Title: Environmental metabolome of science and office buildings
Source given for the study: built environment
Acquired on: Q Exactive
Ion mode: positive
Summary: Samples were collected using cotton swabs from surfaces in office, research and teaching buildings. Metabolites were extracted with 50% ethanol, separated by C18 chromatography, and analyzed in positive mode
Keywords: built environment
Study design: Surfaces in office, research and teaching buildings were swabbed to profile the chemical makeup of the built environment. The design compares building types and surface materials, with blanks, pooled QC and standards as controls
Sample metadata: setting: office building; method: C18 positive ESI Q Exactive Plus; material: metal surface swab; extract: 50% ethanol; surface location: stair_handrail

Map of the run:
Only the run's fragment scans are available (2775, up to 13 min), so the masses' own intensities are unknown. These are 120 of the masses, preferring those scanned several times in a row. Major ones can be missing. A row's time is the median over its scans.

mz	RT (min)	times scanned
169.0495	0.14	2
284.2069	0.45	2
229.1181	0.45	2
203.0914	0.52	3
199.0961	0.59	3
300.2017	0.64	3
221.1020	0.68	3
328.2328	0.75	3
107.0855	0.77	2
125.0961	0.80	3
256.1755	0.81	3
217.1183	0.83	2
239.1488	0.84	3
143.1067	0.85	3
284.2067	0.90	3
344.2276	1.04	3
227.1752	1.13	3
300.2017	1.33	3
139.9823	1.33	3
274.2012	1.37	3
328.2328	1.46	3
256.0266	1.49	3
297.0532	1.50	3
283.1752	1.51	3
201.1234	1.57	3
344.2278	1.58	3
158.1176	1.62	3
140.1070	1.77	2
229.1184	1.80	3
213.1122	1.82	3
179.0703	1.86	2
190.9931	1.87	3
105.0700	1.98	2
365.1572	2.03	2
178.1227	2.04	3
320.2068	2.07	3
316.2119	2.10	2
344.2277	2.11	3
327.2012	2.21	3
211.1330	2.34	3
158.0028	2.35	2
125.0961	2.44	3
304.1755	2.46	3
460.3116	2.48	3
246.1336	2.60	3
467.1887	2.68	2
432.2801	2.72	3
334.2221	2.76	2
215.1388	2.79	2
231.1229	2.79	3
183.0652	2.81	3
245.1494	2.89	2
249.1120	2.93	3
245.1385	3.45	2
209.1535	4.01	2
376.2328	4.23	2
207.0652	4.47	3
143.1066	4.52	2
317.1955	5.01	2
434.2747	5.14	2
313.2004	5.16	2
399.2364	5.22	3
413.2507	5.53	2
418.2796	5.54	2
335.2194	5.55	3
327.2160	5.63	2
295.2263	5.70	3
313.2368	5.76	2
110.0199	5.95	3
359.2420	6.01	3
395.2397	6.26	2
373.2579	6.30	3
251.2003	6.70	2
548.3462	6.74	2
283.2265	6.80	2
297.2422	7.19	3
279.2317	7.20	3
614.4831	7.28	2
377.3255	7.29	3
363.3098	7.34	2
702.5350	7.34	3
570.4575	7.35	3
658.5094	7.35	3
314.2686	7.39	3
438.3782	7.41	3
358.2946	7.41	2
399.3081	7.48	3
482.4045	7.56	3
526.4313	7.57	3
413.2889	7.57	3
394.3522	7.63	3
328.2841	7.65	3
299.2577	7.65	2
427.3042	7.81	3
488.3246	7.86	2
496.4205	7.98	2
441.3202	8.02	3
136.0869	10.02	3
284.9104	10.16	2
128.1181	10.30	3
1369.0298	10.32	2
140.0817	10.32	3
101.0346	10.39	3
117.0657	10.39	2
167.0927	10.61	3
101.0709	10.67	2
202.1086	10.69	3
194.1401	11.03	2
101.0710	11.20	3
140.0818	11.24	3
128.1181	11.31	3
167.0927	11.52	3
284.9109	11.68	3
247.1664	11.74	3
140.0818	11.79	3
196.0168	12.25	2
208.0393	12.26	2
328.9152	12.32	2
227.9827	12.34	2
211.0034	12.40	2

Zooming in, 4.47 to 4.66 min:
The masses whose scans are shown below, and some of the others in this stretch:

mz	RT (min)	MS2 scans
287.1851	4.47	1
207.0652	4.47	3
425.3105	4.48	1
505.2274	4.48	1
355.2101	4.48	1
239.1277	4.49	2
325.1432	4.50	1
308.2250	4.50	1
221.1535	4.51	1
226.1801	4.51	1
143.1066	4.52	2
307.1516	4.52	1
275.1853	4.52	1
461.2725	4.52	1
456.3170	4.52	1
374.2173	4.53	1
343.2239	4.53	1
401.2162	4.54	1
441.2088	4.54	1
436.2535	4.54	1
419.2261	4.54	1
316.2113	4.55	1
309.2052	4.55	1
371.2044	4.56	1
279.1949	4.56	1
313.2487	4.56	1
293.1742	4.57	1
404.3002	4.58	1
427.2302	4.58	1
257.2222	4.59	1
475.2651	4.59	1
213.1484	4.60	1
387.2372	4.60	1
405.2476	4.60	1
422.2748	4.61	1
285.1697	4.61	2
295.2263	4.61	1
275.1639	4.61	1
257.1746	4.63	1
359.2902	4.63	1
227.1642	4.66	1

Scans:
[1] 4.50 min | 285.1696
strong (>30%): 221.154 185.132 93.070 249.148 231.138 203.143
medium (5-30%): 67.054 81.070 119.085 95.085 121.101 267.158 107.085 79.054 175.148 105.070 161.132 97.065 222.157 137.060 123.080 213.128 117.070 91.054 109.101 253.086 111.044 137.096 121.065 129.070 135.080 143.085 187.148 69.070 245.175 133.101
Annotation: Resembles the [M+H]+ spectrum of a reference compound (O=C(O)CCCCCCCCCCC(=O)CCCCC(=O)O, m/z 315.2166); the precursor differs by -C2H6. Ion C15H25O5+, neutral C15H24O5. The scaffold is a hypothesis.
Peaks: 67.054 C5H7+; 69.070 C5H9+; 79.054 C6H7+; 81.070 C6H9+; 91.054 C7H7+; 93.070 C7H9+; 95.085 C7H11+; 97.065 C6H9O+; 105.070 C8H9+; 107.085 C8H11+; 109.101 C8H13+; 117.070 C9H9+; 119.085 C9H11+; 121.065 C8H9O+; 121.101 C9H13+; 123.080 C8H11O+; 129.070 C10H9+; 133.101 C10H13+; 137.096 C9H13O+; 143.085 C11H11+; 185.132 C14H17+; 187.148 C14H19+; 203.143 C14H19O+; 213.128 C15H17O+; 221.154 C14H21O2+ loss of CH2O2 + H2O; 231.138 C15H19O2+ loss of 3 H2O; 249.148 C15H21O3+ loss of 2 H2O; 267.158 C15H23O4+ loss of H2O

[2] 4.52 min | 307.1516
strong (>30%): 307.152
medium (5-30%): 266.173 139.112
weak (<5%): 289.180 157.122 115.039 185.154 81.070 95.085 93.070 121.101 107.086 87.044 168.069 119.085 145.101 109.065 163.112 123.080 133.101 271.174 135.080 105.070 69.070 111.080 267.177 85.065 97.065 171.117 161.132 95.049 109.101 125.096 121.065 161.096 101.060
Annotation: Best ion formula, uncertain: C15H24NaO5+. Another ion of the same compound would help confirm this. Confidence 0.73.
Peaks: 69.070 C5H9+; 81.070 C6H9+; 85.065 C5H9O+; 87.044 C4H7O2+; 93.070 C7H9+; 95.049 C6H7O+; 95.085 C7H11+; 97.065 C6H9O+; 101.060 C5H9O2+; 105.070 C8H9+; 107.086 C8H11+; 109.065 C7H9O+; 109.101 C8H13+; 111.080 C7H11O+; 115.039 C5H7O3+; 119.085 C9H11+; 121.065 C8H9O+; 121.101 C9H13+; 123.080 C8H11O+; 125.096 C8H13O+; 133.101 C10H13+; 135.080 C9H11O+; 139.112 C9H15O+; 145.101 C11H13+; 157.122 C9H17O2+; 161.096 C11H13O+; 161.132 C12H17+; 163.112 C11H15O+; 171.117 C13H15+; 185.154 C11H21O2+; 307.152 C15H24NaO5+ (precursor)

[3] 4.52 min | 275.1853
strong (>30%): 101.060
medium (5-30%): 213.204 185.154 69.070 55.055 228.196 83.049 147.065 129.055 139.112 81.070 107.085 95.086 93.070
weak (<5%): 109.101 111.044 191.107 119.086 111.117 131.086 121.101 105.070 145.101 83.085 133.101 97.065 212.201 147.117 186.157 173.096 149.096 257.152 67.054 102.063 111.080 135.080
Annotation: Likely formula C14H26O5 ([M+H]+, ion C14H27O5+). Confidence 0.95.
Peaks: 55.055 C4H7+; 69.070 C5H9+; 81.070 C6H9+; 83.049 C5H7O+; 83.085 C6H11+; 93.070 C7H9+; 95.086 C7H11+; 101.060 C5H9O2+; 105.070 C8H9+; 107.085 C8H11+; 109.101 C8H13+; 111.044 C6H7O2+; 111.117 C8H15+; 119.086 C9H11+; 121.101 C9H13+; 129.055 C6H9O3+; 131.086 C10H11+; 139.112 C9H15O+; 145.101 C11H13+; 147.065 C6H11O4+; 185.154 C11H21O2+ loss of C3H6O3; 191.107 C12H15O2+

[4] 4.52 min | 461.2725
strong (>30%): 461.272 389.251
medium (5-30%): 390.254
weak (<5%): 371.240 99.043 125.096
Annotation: [M+Na]+ of C21H42O9; a weak lead is CCCCCCOCCOCCOCCOCCOCCOCCOCCC(=O)O or something close to it. Confidence 0.51. Class: Carboxylic acids and derivatives.
Possible structures for C21H42O9 [M+Na]+ (probability): CCCCCCOCCOCCOCCOCCOCCOCCOCCC(=O)O, p=0.38; CC(O)COC(C)COC(C)COC(C)COC(C)COC(C)COCCC(=O)O, p=0.17; CC(O)COC(C)COC(C)COC(C)COC(C)COC(C)COC(C)C(=O)O (in silico), p=0.03; not listed, p=0.42
Peaks: 389.251 C18H38NaO7+ loss of C3H4O2; 461.272 C21H42NaO9+ (precursor)

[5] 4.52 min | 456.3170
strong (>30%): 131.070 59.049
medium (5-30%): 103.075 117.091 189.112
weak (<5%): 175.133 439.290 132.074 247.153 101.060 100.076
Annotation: Appears at about the same time as scan 4, and the two masses fit one molecule, C21H42O9, as [M+Na]+ there and [M+NH4]+ here. That would make the ion C21H46NO9+.
Possible structures for C21H42O9 [M+NH4]+ (probability): CC(O)COC(C)COC(C)COC(C)COC(C)COC(C)COC(C)C(=O)O (in silico), p=0.15; CC(O)COC(C)COC(C)COC(C)COC(C)COC(C)COCCC(=O)O, p=0.05; not listed, p=0.80
Peaks: 59.049 C3H7O+; 103.075 C5H11O2+; 117.091 C6H13O2+; 131.070 C6H11O3+; 175.133 C9H19O3+; 189.112 C9H17O4+; 439.290 C21H43O9+ loss of NH3

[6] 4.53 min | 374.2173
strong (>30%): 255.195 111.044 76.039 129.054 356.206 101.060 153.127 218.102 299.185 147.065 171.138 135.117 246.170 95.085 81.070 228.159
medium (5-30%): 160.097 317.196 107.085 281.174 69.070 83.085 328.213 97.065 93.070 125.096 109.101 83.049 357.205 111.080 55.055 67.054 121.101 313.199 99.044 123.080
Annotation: Likely formula C18H31NO7 ([M+H]+, ion C18H32NO7+). Confidence 0.96.
Peaks: 55.055 C4H7+; 67.054 C5H7+; 69.070 C5H9+; 76.039 C2H6NO2+; 81.070 C6H9+; 83.049 C5H7O+; 83.085 C6H11+; 93.070 C7H9+; 95.085 C7H11+; 97.065 C6H9O+; 99.044 C5H7O2+; 101.060 C5H9O2+; 107.085 C8H11+; 109.101 C8H13+; 111.044 C6H7O2+; 111.080 C7H11O+; 121.101 C9H13+; 123.080 C8H11O+; 125.096 C8H13O+; 129.054 C6H9O3+; 135.117 C10H15+; 147.065 C6H11O4+; 153.127 C10H17O+; 160.097 C7H14NO3+; 171.138 C10H19O2+; 218.102 C9H16NO5+; 228.159 C12H22NO3+; 246.170 C12H24NO4+; 255.195 C15H27O3+; 281.174 C16H25O4+ loss of C2H7NO3; 299.185 C16H27O5+ loss of C2H5NO2; 317.196 C16H29O6+ loss of C2H3NO; 328.213 C17H30NO5+ loss of CH2O2; 356.206 C18H30NO6+ loss of H2O

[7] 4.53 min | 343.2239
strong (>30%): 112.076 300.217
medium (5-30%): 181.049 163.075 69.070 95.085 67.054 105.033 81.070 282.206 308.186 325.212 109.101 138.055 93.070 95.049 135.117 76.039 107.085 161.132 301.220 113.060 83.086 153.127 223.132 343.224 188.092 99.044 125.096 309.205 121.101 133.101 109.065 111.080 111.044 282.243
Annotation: Best ion formula, uncertain: C17H31N2O5+. A better scan would help confirm this. Confidence 0.59.
Peaks: 67.054 C5H7+; 69.070 C5H9+; 76.039 C2H6NO2+; 81.070 C6H9+; 83.086 C6H11+; 93.070 C7H9+; 95.049 C6H7O+; 95.085 C7H11+; 99.044 C5H7O2+; 105.033 C7H5O+; 107.085 C8H11+; 109.065 C7H9O+; 109.101 C8H13+; 111.044 C6H7O2+; 111.080 C7H11O+; 112.076 C6H10NO+; 113.060 C6H9O2+; 121.101 C9H13+; 125.096 C8H13O+; 133.101 C10H13+; 135.117 C10H15+; 138.055 C7H8NO2+; 153.127 C10H17O+; 161.132 C12H17+; 163.075 C10H11O2+; 181.049 C9H9O4+; 188.092 C8H14NO4+; 223.132 C13H19O3+; 282.206 C16H28NO3+ loss of CH3NO2; 300.217 C16H30NO4+ loss of HNCO; 308.186 C17H26NO4+ loss of H2O + NH3; 325.212 C17H29N2O4+ loss of H2O; 343.224 C17H31N2O5+ (precursor)

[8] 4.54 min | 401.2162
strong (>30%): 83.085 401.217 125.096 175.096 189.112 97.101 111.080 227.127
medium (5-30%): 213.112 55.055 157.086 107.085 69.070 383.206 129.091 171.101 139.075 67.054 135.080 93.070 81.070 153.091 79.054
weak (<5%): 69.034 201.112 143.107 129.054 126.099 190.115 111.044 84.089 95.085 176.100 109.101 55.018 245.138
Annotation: Best ion formula, uncertain: C20H33O8+. Confidence 0.70.
Peaks: 55.055 C4H7+; 67.054 C5H7+; 69.034 C4H5O+; 69.070 C5H9+; 79.054 C6H7+; 81.070 C6H9+; 83.085 C6H11+; 93.070 C7H9+; 97.101 C7H13+; 107.085 C8H11+; 111.080 C7H11O+; 125.096 C8H13O+; 129.091 C7H13O2+; 135.080 C9H11O+; 139.075 C8H11O2+; 143.107 C8H15O2+; 153.091 C9H13O2+; 157.086 C8H13O3+; 171.101 C9H15O3+; 175.096 C8H15O4+; 189.112 C9H17O4+; 201.112 C10H17O4+; 213.112 C11H17O4+; 227.127 C12H19O4+; 383.206 C20H31O7+ loss of H2O; 401.217 C20H33O8+ (precursor)

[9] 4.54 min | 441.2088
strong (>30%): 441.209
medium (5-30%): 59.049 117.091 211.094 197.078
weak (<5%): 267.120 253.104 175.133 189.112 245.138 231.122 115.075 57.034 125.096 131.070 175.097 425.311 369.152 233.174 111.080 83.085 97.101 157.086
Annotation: Likely formula C20H34O9 ([M+Na]+, ion C20H34NaO9+). Confidence 0.94.
Peaks: 57.034 C3H5O+; 59.049 C3H7O+; 83.085 C6H11+; 97.101 C7H13+; 111.080 C7H11O+; 115.075 C6H11O2+; 117.091 C6H13O2+; 125.096 C8H13O+; 131.070 C6H11O3+; 157.086 C8H13O3+; 175.097 C8H15O4+; 175.133 C9H19O3+; 189.112 C9H17O4+; 197.078 C8H14NaO4+; 211.094 C9H16NaO4+; 231.122 C11H19O5+; 233.174 C12H25O4+; 245.138 C12H21O5+; 253.104 C11H18NaO5+; 267.120 C12H20NaO5+; 369.152 C16H26NaO8+ loss of C4H8O; 441.209 C20H34NaO9+ (precursor)

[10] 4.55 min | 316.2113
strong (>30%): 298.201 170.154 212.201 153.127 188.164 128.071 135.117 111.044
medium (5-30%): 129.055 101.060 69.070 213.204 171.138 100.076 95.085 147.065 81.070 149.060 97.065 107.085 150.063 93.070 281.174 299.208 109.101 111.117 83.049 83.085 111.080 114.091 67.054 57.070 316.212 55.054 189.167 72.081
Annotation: Likely formula C16H29NO5 ([M+H]+, ion C16H30NO5+). Confidence 0.77.
Peaks: 55.054 C4H7+; 57.070 C4H9+; 67.054 C5H7+; 69.070 C5H9+; 72.081 C4H10N+; 81.070 C6H9+; 83.049 C5H7O+; 83.085 C6H11+; 93.070 C7H9+; 95.085 C7H11+; 97.065 C6H9O+; 100.076 C5H10NO+; 101.060 C5H9O2+; 107.085 C8H11+; 109.101 C8H13+; 111.044 C6H7O2+; 111.080 C7H11O+; 111.117 C8H15+; 114.091 C6H12NO+; 128.071 C6H10NO2+; 129.055 C6H9O3+; 135.117 C10H15+; 147.065 C6H11O4+; 149.060 C9H9O2+; 153.127 C10H17O+; 170.154 C10H20NO+; 171.138 C10H19O2+; 188.164 C10H22NO2+; 212.201 C13H26NO+; 281.174 C16H25O4+ loss of H2O + NH3; 298.201 C16H28NO4+ loss of H2O; 316.212 C16H30NO5+ (precursor)

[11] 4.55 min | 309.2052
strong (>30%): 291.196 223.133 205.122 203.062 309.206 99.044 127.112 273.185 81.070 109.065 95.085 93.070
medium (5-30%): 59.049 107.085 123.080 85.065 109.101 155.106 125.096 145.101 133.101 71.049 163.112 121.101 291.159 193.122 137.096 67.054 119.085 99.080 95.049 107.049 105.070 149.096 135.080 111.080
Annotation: Composition C18H29O4+; not identified further. Confidence 0.99.
Peaks: 59.049 C3H7O+; 67.054 C5H7+; 71.049 C4H7O+; 81.070 C6H9+; 85.065 C5H9O+; 93.070 C7H9+; 95.049 C6H7O+; 95.085 C7H11+; 99.044 C5H7O2+; 99.080 C6H11O+; 105.070 C8H9+; 107.049 C7H7O+; 107.085 C8H11+; 109.065 C7H9O+; 109.101 C8H13+; 111.080 C7H11O+; 119.085 C9H11+; 121.101 C9H13+; 123.080 C8H11O+; 125.096 C8H13O+; 127.112 C8H15O+; 133.101 C10H13+; 135.080 C9H11O+; 137.096 C9H13O+; 145.101 C11H13+; 149.096 C10H13O+; 155.106 C9H15O2+; 163.112 C11H15O+; 193.122 C12H17O2+; 205.122 C13H17O2+; 223.133 C13H19O3+ loss of C5H10O; 273.185 C18H25O2+ loss of 2 H2O; 291.196 C18H27O3+ loss of H2O; 309.206 C18H29O4+ (precursor)

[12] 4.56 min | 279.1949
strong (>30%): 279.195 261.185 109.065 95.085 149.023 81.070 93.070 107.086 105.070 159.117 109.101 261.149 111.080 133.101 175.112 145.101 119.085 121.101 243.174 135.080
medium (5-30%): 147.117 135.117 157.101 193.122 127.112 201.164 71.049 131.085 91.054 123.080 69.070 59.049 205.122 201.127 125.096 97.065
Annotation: Composition C17H27O3+; not identified further. Confidence 1.00.
Peaks: 59.049 C3H7O+; 69.070 C5H9+; 71.049 C4H7O+; 81.070 C6H9+; 91.054 C7H7+; 93.070 C7H9+; 95.085 C7H11+; 97.065 C6H9O+; 105.070 C8H9+; 107.086 C8H11+; 109.065 C7H9O+; 109.101 C8H13+; 111.080 C7H11O+; 119.085 C9H11+; 121.101 C9H13+; 123.080 C8H11O+; 125.096 C8H13O+; 127.112 C8H15O+; 131.085 C10H11+; 133.101 C10H13+; 135.080 C9H11O+; 135.117 C10H15+; 145.101 C11H13+; 147.117 C11H15+; 159.117 C12H15+; 175.112 C12H15O+; 193.122 C12H17O2+ loss of C5H10O; 201.127 C14H17O+; 201.164 C15H21+ loss of C2H6O3; 205.122 C13H17O2+ loss of C4H10O; 243.174 C17H23O+ loss of 2 H2O; 261.185 C17H25O2+ loss of H2O; 279.195 C17H27O3+ (precursor)

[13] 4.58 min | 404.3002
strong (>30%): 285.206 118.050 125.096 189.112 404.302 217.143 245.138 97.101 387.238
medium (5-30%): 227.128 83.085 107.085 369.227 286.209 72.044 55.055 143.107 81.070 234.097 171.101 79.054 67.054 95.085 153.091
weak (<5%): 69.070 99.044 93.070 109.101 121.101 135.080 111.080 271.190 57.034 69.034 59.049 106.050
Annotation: Best ion formula, uncertain: C21H42NO6+. The call may need more than this one scan. Confidence 0.73.
Peaks: 55.055 C4H7+; 67.054 C5H7+; 69.070 C5H9+; 79.054 C6H7+; 81.070 C6H9+; 83.085 C6H11+; 95.085 C7H11+; 97.101 C7H13+; 107.085 C8H11+; 125.096 C8H13O+; 143.107 C8H15O2+; 153.091 C9H13O2+; 171.101 C9H15O3+; 189.112 C9H17O4+; 217.143 C11H21O4+; 234.097 C9H16NO6+; 245.138 C12H21O5+; 285.206 C16H29O4+; 404.302 C21H42NO6+ (precursor)

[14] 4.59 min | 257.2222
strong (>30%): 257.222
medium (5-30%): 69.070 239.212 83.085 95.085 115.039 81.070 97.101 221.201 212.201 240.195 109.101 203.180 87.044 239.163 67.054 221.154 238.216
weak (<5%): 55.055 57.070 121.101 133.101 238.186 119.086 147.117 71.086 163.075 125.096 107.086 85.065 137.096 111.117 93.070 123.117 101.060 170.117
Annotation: Best ion formula, uncertain: C14H29N2O2+. Confidence 0.59.
Possible structures for C14H28N2O2 [M+H]+ (probability): tetradecanediamide, NC(=O)CCCCCCCCCCCCC(N)=O, p=0.38; not listed, p=0.62
Peaks: 55.055 C4H7+; 57.070 C4H9+; 67.054 C5H7+; 69.070 C5H9+; 71.086 C5H11+; 81.070 C6H9+; 83.085 C6H11+; 85.065 C5H9O+; 87.044 C4H7O2+; 93.070 C7H9+; 95.085 C7H11+; 97.101 C7H13+; 101.060 C5H9O2+; 107.086 C8H11+; 109.101 C8H13+; 111.117 C8H15+; 119.086 C9H11+; 121.101 C9H13+; 123.117 C9H15+; 125.096 C8H13O+; 133.101 C10H13+; 137.096 C9H13O+; 147.117 C11H15+; 170.117 C9H16NO2+ loss of C5H13N; 212.201 C13H26NO+ loss of CH3NO; 221.201 C14H25N2+ loss of 2 H2O; 239.212 C14H27N2O+ loss of H2O; 240.195 C14H26NO2+ loss of NH3; 257.222 C14H29N2O2+ (precursor)

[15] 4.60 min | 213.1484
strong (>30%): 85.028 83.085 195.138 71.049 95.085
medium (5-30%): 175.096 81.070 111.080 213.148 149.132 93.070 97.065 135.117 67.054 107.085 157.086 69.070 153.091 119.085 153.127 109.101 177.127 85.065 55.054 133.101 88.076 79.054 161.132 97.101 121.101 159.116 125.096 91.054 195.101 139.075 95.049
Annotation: Likely formula C12H20O3 ([M+H]+, ion C12H21O3+). Confidence 0.75.
Peaks: 55.054 C4H7+; 67.054 C5H7+; 69.070 C5H9+; 71.049 C4H7O+; 79.054 C6H7+; 81.070 C6H9+; 83.085 C6H11+; 85.028 C4H5O2+; 85.065 C5H9O+; 91.054 C7H7+; 93.070 C7H9+; 95.049 C6H7O+; 95.085 C7H11+; 97.065 C6H9O+; 97.101 C7H13+; 107.085 C8H11+; 109.101 C8H13+; 111.080 C7H11O+; 119.085 C9H11+; 121.101 C9H13+ loss of C3H8O3; 125.096 C8H13O+ loss of C4H8O2; 133.101 C10H13+; 135.117 C10H15+ loss of C2H6O3; 139.075 C8H11O2+ loss of C4H10O; 149.132 C11H17+ loss of CH2O2 + H2O; 153.091 C9H13O2+ loss of C3H8O; 153.127 C10H17O+ loss of C2H4O2; 157.086 C8H13O3+ loss of C4H8; 159.116 C12H15+ loss of 3 H2O; 177.127 C12H17O+ loss of 2 H2O; 195.138 C12H19O2+ loss of H2O; 213.148 C12H21O3+ (precursor)

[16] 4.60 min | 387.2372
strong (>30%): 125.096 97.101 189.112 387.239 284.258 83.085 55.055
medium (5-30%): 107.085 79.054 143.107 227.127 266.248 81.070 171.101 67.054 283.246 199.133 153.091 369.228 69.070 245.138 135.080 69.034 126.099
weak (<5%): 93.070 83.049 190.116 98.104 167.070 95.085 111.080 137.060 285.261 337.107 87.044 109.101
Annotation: Composition C20H35O7+; not identified further. Confidence 1.00.
Peaks: 55.055 C4H7+; 67.054 C5H7+; 69.034 C4H5O+; 69.070 C5H9+; 79.054 C6H7+; 81.070 C6H9+; 83.049 C5H7O+; 83.085 C6H11+; 93.070 C7H9+; 95.085 C7H11+; 97.101 C7H13+; 107.085 C8H11+; 125.096 C8H13O+; 135.080 C9H11O+; 143.107 C8H15O2+; 153.091 C9H13O2+; 167.070 C9H11O3+; 171.101 C9H15O3+; 189.112 C9H17O4+; 199.133 C11H19O3+; 227.127 C12H19O4+; 245.138 C12H21O5+; 369.228 C20H33O6+ loss of H2O; 387.239 C20H35O7+ (precursor)

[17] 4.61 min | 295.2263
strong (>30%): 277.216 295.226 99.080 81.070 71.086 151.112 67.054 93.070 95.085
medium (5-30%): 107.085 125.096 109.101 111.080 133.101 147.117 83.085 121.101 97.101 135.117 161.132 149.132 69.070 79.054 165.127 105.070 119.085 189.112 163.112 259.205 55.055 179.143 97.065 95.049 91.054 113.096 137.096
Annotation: Composition C18H31O3+; not identified further. Confidence 1.00. Class: Fatty Acyls.
Peaks: 55.055 C4H7+; 67.054 C5H7+; 69.070 C5H9+; 71.086 C5H11+; 79.054 C6H7+; 81.070 C6H9+; 83.085 C6H11+; 91.054 C7H7+; 93.070 C7H9+; 95.049 C6H7O+; 95.085 C7H11+; 97.065 C6H9O+; 97.101 C7H13+; 99.080 C6H11O+; 105.070 C8H9+; 107.085 C8H11+; 109.101 C8H13+; 111.080 C7H11O+; 113.096 C7H13O+; 119.085 C9H11+; 121.101 C9H13+; 125.096 C8H13O+; 133.101 C10H13+; 135.117 C10H15+; 137.096 C9H13O+; 147.117 C11H15+; 149.132 C11H17+; 151.112 C10H15O+; 161.132 C12H17+; 163.112 C11H15O+; 165.127 C11H17O+; 179.143 C12H19O+; 259.205 C18H27O+ loss of 2 H2O; 277.216 C18H29O2+ loss of H2O; 295.226 C18H31O3+ (precursor)

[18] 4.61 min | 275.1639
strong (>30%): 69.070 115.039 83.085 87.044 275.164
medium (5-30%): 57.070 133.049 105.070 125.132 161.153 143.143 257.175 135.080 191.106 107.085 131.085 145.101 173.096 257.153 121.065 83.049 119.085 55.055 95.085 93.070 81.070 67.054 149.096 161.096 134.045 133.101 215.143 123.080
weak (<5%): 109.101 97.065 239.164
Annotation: Composition C17H23O3+; not identified further. Confidence 0.98.
Peaks: 55.055 C4H7+; 57.070 C4H9+; 67.054 C5H7+; 69.070 C5H9+; 81.070 C6H9+; 83.049 C5H7O+; 83.085 C6H11+; 87.044 C4H7O2+; 93.070 C7H9+; 95.085 C7H11+; 97.065 C6H9O+; 105.070 C8H9+; 107.085 C8H11+; 109.101 C8H13+; 115.039 C5H7O3+; 119.085 C9H11+; 121.065 C8H9O+; 123.080 C8H11O+; 125.132 C9H17+; 131.085 C10H11+; 133.101 C10H13+; 135.080 C9H11O+; 143.143 C9H19O+; 145.101 C11H13+; 149.096 C10H13O+; 161.096 C11H13O+; 173.096 C12H13O+; 191.106 C12H15O2+ loss of C5H8O; 215.143 C15H19O+ loss of C2H4O2; 257.153 C17H21O2+ loss of H2O; 275.164 C17H23O3+ (precursor)

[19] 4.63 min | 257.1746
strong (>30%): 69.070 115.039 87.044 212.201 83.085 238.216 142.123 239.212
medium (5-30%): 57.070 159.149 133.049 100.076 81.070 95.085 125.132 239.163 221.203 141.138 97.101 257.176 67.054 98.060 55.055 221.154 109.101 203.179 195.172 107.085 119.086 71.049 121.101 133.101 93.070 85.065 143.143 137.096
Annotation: Composition C14H25O4+; not identified further. Confidence 1.00.
Peaks: 55.055 C4H7+; 57.070 C4H9+; 67.054 C5H7+; 69.070 C5H9+; 71.049 C4H7O+; 81.070 C6H9+; 83.085 C6H11+; 85.065 C5H9O+; 87.044 C4H7O2+; 93.070 C7H9+; 95.085 C7H11+; 97.101 C7H13+; 107.085 C8H11+; 109.101 C8H13+; 115.039 C5H7O3+; 119.086 C9H11+; 121.101 C9H13+; 125.132 C9H17+; 133.049 C5H9O4+; 133.101 C10H13+; 137.096 C9H13O+; 143.143 C9H19O+; 221.154 C14H21O2+ loss of 2 H2O; 257.176 C14H25O4+ (precursor)

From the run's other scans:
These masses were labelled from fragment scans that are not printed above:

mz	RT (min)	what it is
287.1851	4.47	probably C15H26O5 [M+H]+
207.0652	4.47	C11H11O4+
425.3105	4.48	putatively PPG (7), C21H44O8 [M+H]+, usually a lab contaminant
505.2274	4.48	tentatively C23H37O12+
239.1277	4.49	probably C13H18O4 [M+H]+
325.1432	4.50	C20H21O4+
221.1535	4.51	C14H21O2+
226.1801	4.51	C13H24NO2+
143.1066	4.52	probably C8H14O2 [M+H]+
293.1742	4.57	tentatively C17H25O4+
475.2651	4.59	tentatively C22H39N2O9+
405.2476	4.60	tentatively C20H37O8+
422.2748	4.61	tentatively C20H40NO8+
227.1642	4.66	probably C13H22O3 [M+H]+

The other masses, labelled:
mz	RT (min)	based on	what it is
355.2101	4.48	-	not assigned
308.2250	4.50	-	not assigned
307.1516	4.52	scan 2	tentatively C15H24NaO5+
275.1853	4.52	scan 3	probably C14H26O5 [M+H]+
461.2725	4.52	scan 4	tentatively CCCCCCOCCOCCOCCOCCOCCOCCOCCC(=O)O or an isomer, C21H42O9 [M+Na]+, usually a lab contaminant
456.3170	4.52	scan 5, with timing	probably [M+NH4]+ of the molecule that gives 461.2725 (tentatively CCCCCCOCCOCCOCCOCCOCCOCCOCCC(=O)O or an isomer), usually a lab contaminant
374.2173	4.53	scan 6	probably C18H31NO7 [M+H]+
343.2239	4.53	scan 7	tentatively C17H31N2O5+
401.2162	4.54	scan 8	tentatively C20H33O8+
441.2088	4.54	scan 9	probably C20H34O9 [M+Na]+
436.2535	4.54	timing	probably [M+NH4]+ of the molecule that gives 441.2088 (C20H34O9)
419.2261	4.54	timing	probably [M+H]+ of the molecule that gives 441.2088 (C20H34O9)
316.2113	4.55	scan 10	probably C16H29NO5 [M+H]+
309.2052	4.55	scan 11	C18H29O4+
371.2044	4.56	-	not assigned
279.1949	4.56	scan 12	C17H27O3+
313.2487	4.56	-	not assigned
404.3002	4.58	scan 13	tentatively C21H42NO6+
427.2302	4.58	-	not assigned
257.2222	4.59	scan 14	tentatively C14H29N2O2+
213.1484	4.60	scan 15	probably C12H20O3 [M+H]+
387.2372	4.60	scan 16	C20H35O7+
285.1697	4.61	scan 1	probably C15H24O5 [M+H]+
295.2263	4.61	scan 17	C18H31O3+
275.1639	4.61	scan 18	C17H23O3+
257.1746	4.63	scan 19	C14H25O4+
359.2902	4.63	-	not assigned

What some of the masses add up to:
- At 4.52 min, 2 masses probably come from one molecule, tentatively CCCCCCOCCOCCOCCOCCOCCOCCOCCC(=O)O or an isomer (C21H42O9), usually a lab contaminant: 461.2725 [M+Na]+ and 456.3170 [M+NH4]+.
- At 4.54 min, 3 masses probably come from one molecule, C20H34O9: 441.2088 [M+Na]+, 419.2261 [M+H]+ and 436.2535 [M+NH4]+.